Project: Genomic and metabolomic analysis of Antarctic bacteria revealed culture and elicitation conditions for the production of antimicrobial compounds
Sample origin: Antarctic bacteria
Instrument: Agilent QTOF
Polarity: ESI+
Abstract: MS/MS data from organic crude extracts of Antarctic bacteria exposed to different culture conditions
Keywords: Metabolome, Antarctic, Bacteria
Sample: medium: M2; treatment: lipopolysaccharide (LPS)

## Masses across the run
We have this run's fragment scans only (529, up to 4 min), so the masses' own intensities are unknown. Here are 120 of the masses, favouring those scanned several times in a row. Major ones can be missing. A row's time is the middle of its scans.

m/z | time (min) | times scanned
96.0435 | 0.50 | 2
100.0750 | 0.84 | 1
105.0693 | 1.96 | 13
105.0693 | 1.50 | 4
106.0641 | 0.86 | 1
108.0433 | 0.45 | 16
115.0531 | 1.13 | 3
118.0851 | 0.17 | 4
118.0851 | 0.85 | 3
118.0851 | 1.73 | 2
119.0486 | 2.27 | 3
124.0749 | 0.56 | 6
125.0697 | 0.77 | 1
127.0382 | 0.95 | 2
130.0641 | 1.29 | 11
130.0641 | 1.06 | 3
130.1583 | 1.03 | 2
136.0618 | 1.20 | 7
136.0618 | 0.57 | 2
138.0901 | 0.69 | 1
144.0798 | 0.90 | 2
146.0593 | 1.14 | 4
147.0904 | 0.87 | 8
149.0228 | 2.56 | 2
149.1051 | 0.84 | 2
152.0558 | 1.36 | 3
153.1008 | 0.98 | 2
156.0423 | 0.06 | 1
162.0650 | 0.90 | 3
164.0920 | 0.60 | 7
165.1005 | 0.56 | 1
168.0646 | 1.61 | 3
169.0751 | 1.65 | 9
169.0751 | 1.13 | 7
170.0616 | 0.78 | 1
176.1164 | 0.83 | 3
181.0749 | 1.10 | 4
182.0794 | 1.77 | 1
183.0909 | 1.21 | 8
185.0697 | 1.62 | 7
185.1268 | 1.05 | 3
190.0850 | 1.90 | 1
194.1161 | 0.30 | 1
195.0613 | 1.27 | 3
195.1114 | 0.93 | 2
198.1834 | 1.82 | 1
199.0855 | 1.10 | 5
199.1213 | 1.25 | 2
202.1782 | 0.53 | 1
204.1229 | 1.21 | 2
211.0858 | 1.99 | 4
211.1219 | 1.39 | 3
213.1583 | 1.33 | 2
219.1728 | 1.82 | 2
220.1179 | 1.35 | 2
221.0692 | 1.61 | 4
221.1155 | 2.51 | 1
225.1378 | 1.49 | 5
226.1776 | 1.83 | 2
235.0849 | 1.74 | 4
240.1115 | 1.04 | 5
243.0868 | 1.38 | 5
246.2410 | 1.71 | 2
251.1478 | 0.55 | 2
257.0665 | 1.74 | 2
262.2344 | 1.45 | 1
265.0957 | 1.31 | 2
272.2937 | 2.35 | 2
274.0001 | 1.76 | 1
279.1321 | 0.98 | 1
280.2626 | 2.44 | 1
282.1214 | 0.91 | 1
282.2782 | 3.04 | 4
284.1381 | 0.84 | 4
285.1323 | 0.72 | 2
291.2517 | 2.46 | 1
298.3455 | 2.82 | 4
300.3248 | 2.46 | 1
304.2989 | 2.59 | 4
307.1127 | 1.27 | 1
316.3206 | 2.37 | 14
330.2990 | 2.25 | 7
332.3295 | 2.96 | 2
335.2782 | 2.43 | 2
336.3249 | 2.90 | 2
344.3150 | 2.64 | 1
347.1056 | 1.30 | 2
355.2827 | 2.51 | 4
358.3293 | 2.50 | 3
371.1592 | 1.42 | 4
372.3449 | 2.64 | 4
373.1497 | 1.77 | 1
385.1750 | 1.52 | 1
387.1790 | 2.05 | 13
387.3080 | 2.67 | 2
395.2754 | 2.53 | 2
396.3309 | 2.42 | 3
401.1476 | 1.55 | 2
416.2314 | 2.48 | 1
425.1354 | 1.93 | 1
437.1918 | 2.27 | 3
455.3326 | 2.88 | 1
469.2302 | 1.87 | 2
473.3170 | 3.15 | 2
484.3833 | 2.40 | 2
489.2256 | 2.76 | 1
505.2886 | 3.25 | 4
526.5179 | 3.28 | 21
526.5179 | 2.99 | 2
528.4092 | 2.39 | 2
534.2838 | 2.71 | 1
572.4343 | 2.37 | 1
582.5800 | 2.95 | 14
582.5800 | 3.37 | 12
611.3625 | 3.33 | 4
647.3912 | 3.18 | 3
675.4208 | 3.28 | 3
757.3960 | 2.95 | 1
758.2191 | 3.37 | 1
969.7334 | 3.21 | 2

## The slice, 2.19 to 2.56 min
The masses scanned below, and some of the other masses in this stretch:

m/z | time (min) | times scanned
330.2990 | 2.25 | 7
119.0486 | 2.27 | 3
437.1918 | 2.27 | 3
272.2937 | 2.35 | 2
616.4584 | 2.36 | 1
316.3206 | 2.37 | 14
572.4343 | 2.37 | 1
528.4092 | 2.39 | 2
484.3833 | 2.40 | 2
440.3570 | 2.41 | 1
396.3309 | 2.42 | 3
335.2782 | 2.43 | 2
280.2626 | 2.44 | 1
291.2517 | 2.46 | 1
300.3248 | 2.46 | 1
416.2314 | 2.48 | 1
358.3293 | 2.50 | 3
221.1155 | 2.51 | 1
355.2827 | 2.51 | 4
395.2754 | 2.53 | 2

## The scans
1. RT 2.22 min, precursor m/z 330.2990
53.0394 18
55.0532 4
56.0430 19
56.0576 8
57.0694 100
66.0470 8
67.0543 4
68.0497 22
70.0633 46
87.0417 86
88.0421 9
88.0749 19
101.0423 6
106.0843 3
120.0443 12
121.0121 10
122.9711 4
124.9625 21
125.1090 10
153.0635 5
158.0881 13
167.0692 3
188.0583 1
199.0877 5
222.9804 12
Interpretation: Composition C19H40NO3+; not identified further. A better scan would help confirm this.
Chance of each structure for C19H39NO3 [M+H]+:
  Penaresidin A, CCC(C)C(O)CCCCCCCCCCC1NC(CO)C1O (8%)
  CCC(C)CC(O)CCCCCCCCCC1NC(CO)C1O (6%)
  Penaresidin B, CC(C)CC(O)CCCCCCCCCCC1NC(CO)C1O (5%)
  none of these (81%)
Assigned peaks:
  88.0749 C4H10NO+
  70.0633 C4H8N+
  68.0497 C4H6N+
  67.0543 C5H7+
  57.0694 C4H9+
  55.0532 C4H7+
  53.0394 C4H5+

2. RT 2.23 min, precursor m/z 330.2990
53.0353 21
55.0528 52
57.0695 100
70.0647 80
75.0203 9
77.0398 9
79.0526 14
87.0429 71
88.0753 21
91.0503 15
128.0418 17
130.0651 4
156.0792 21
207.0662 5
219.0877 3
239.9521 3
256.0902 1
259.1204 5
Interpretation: Likely formula C19H39NO3 ([M+H]+, ion C19H40NO3+).
Assigned peaks:
  88.0753 C4H10NO+
  87.0429 C4H7O2+
  79.0526 C6H7+
  77.0398 C6H5+
  70.0647 C4H8N+
  57.0695 C4H9+
  55.0528 C4H7+

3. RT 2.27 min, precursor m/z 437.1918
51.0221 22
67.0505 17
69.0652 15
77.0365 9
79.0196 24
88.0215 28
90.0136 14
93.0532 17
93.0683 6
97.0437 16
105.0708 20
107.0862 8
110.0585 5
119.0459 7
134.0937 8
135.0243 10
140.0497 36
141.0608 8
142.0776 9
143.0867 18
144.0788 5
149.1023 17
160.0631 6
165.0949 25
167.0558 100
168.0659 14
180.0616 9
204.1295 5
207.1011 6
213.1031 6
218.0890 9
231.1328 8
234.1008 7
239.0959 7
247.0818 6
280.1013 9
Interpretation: Ion formula probably C24H30NaO6+. A better scan would help confirm this.

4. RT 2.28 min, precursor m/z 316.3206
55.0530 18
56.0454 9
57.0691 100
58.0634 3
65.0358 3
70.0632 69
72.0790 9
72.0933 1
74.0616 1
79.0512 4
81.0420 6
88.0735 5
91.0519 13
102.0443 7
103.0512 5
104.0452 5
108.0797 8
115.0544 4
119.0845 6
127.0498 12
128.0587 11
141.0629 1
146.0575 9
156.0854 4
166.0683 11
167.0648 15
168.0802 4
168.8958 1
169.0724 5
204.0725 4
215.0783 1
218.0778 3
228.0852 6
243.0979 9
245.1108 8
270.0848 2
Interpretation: Ion formula probably C19H42NO2+. Some main peaks are unassigned, so the spectrum may be mixed.

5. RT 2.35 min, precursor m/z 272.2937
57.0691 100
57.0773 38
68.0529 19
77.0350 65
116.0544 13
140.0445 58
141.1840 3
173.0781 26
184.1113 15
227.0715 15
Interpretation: Ion formula probably C17H38NO+. A better scan would help confirm this. Some main peaks are unassigned, so the spectrum may be mixed.

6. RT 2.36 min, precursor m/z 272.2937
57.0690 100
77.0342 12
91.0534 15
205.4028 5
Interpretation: Ion formula probably C17H38NO+. A better scan would help confirm this.
Assigned peaks:
  57.0690 C4H9+

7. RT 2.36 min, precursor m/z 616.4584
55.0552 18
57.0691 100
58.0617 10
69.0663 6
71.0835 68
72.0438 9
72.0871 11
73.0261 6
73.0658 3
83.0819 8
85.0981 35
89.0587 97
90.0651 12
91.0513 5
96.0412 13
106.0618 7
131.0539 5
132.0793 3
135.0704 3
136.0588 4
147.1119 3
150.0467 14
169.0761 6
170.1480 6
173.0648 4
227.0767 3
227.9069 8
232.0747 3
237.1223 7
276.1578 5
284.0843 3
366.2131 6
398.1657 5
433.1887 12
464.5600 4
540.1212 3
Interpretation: Ion formula probably C30H66NO11+. A better scan would help confirm this.
Chance of each structure for C30H62O11 [M+NH4]+:
  CCCCCCCCCCOCCOCCOCCOCCOCCOCCOCCOCCOCCOCCO (30%)
  none of these (70%)
Assigned peaks:
  276.1578 C16H22NO3+
  89.0587 C4H9O2+
  57.0691 C4H9+
  55.0552 C4H7+

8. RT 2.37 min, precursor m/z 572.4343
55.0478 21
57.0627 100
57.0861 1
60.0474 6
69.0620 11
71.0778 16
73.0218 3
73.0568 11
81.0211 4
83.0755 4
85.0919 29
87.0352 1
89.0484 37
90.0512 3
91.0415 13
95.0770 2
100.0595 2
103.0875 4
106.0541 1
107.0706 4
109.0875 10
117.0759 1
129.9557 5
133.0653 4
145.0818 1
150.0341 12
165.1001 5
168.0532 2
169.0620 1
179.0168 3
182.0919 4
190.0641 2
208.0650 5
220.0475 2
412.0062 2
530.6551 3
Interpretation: Ion formula probably C28H62NO10+. A better scan would help confirm this. Some main peaks are unassigned, so the spectrum may be mixed.

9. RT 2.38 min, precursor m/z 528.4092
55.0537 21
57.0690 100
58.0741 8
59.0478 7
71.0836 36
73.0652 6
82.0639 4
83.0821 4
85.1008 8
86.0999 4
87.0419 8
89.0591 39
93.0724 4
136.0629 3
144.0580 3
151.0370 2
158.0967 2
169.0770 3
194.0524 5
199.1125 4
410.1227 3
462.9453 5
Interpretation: [M+NH4]+ of C26H54O9; a weak lead is CCCCCCCCCCOCCOCCOCCOCCOCCOCCOCCOCCO or something close to it. Likely class: Organooxygen compounds.
Assigned peaks:
  89.0591 C4H9O2+
  85.1008 C6H13+
  73.0652 C4H9O+
  59.0478 C3H7O+
  57.0690 C4H9+
  55.0537 C4H7+

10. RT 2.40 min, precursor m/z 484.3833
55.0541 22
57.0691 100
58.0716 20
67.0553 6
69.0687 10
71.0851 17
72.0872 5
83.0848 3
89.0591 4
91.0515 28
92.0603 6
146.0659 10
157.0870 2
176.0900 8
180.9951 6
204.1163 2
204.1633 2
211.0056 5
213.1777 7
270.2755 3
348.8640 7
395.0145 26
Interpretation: [M+NH4]+ of C24H50O8; a weak lead is CCCCCCCCCCOCCOCCOCCOCCOCCOCCOCCO or something close to it. Likely class: Organooxygen compounds. A better scan would help confirm this.
Assigned peaks:
  176.0900 C7H14NO4+
  89.0591 C4H9O2+
  71.0851 C5H11+
  69.0687 C5H9+
  67.0553 C5H7+
  57.0691 C4H9+
  55.0541 C4H7+

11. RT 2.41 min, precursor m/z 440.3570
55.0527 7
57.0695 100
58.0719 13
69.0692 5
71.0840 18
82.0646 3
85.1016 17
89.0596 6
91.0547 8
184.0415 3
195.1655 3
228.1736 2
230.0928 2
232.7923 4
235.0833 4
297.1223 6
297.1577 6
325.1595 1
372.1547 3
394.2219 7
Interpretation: Likely formula C22H46O7 ([M+NH4]+, ion C22H50NO7+). Likely class: Organooxygen compounds.
Chance of each structure for C22H46O7 [M+NH4]+:
  CCCCCCCCCCOCCOCCOCCOCCOCCOCCO (50%)
  none of these (50%)
Assigned peaks:
  91.0547 C7H7+
  89.0596 C4H9O2+
  85.1016 C6H13+
  71.0840 C5H11+
  69.0692 C5H9+
  57.0695 C4H9+
  55.0527 C4H7+

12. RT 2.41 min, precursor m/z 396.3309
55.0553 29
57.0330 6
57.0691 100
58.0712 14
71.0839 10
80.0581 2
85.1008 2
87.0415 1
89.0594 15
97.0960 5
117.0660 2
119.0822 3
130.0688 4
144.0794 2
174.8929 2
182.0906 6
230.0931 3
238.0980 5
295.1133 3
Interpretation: Ion formula probably C20H46NO6+.
Chance of each structure for C20H42O6 [M+NH4]+:
  2-[2-[2-[2-(2-decoxyethoxy)ethoxy]ethoxy]ethoxy]ethanol, CCCCCCCCCCOCCOCCOCCOCCOCCO (16%)
  CCCCC(CC)CCCOCCOCCOCCOCCOCCO (6%)
  CCCCCCC(C)CCOCCOCCOCCOCCOCCO (4%)
  none of these (74%)
Assigned peaks:
  89.0594 C4H9O2+
  71.0839 C5H11+
  57.0691 C4H9+
  57.0330 C3H5O+
  55.0553 C4H7+

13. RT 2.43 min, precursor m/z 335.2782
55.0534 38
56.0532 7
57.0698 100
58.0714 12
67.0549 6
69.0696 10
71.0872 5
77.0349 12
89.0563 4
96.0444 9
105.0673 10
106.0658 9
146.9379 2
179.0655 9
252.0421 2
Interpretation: Likely formula C18H38O5 ([M+H]+, ion C18H39O5+). Likely class: Organooxygen compounds. A better scan would help confirm this.
Chance of each structure for C18H38O5 [M+H]+:
  2-[2-[2-(2-decoxyethoxy)ethoxy]ethoxy]ethanol, CCCCCCCCCCOCCOCCOCCOCCO (42%)
  2-[2-[2-[2-(3-methylnonoxy)ethoxy]ethoxy]ethoxy]ethanol, CCCCCCC(C)CCOCCOCCOCCOCCO (5%)
  none of these (53%)
Assigned peaks:
  69.0696 C5H9+
  67.0549 C5H7+
  57.0698 C4H9+
  55.0534 C4H7+

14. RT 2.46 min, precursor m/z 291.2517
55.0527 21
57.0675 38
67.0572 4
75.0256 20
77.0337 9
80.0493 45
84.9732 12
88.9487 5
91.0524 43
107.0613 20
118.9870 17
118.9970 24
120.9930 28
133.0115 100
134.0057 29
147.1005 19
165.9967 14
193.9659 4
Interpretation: Ion formula probably C16H35O4+. A better scan would help confirm this. Some main peaks are unassigned, so the spectrum may be mixed.

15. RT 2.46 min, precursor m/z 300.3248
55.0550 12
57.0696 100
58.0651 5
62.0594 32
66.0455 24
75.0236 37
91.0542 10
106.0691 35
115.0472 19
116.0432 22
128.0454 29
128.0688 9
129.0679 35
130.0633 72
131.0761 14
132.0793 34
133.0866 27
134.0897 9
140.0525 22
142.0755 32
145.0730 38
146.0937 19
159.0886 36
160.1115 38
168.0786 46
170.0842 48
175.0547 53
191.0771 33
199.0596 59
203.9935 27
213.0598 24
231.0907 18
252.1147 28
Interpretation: Ion formula probably C19H42NO+. A better scan would help confirm this. Some main peaks are unassigned, so the spectrum may be mixed.

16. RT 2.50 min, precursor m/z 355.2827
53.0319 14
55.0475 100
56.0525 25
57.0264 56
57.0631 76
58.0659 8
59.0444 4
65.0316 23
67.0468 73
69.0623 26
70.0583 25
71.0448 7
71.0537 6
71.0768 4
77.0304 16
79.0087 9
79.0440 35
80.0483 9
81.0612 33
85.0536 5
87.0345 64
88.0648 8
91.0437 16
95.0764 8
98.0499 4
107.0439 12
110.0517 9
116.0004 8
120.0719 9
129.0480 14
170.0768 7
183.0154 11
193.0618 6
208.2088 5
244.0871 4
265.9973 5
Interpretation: Ion formula probably C21H39O4+. A better scan would help confirm this. Some main peaks are unassigned, so the spectrum may be mixed.

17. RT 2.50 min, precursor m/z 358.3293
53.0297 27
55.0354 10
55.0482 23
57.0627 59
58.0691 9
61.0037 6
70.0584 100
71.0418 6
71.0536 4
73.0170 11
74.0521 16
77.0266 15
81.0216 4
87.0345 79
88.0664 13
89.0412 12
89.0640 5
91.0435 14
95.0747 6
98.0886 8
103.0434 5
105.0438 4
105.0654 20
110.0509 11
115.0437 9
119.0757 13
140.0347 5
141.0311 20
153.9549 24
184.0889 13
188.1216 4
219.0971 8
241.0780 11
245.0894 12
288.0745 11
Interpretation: Composition C21H44NO3+; not identified further. A better scan would help confirm this. Some main peaks are unassigned, so the spectrum may be mixed.

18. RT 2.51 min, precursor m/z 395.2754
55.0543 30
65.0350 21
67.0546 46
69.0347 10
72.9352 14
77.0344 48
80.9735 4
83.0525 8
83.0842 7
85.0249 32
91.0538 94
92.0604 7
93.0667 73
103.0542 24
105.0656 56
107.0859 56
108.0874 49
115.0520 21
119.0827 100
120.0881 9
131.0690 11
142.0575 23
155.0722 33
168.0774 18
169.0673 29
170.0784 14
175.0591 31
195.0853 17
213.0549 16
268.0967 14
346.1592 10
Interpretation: Ion formula probably C23H39O5+. A better scan would help confirm this. Some main peaks are unassigned, so the spectrum may be mixed.

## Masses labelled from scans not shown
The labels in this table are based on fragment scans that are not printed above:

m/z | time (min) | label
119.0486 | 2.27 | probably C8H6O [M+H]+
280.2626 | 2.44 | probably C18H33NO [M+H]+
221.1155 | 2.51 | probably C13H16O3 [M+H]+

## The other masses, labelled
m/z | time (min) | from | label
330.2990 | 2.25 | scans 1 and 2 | probably C19H39NO3 [M+H]+
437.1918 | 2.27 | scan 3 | tentatively C24H30NaO6+
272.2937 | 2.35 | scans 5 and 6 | tentatively C17H38NO+ (the spectrum may be mixed)
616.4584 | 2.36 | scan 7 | tentatively C30H66NO11+, in a PEG-type series, so probably a contaminant
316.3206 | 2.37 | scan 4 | tentatively C19H42NO2+ (the spectrum may be mixed)
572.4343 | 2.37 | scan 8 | tentatively C28H62NO10+ (the spectrum may be mixed), in a PEG-type series, so probably a contaminant
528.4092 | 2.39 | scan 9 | tentatively CCCCCCCCCCOCCOCCOCCOCCOCCOCCOCCOCCO or an isomer, C26H54O9 [M+NH4]+, usually a lab contaminant
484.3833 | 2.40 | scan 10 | tentatively CCCCCCCCCCOCCOCCOCCOCCOCCOCCOCCO or an isomer, C24H50O8 [M+NH4]+, usually a lab contaminant
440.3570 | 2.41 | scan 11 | probably C22H46O7 [M+NH4]+, in a PEG-type series, so probably a contaminant
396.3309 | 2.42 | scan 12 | tentatively C20H46NO6+, in a PEG-type series, so probably a contaminant
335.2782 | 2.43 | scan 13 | probably C18H38O5 [M+H]+
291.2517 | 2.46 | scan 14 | tentatively C16H35O4+ (the spectrum may be mixed)
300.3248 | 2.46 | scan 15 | tentatively C19H42NO+ (the spectrum may be mixed)
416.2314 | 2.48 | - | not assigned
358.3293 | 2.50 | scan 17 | probably C21H44NO3+ (the spectrum may be mixed)
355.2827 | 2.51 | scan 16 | tentatively C21H39O4+ (the spectrum may be mixed)
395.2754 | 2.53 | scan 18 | tentatively C23H39O5+ (the spectrum may be mixed)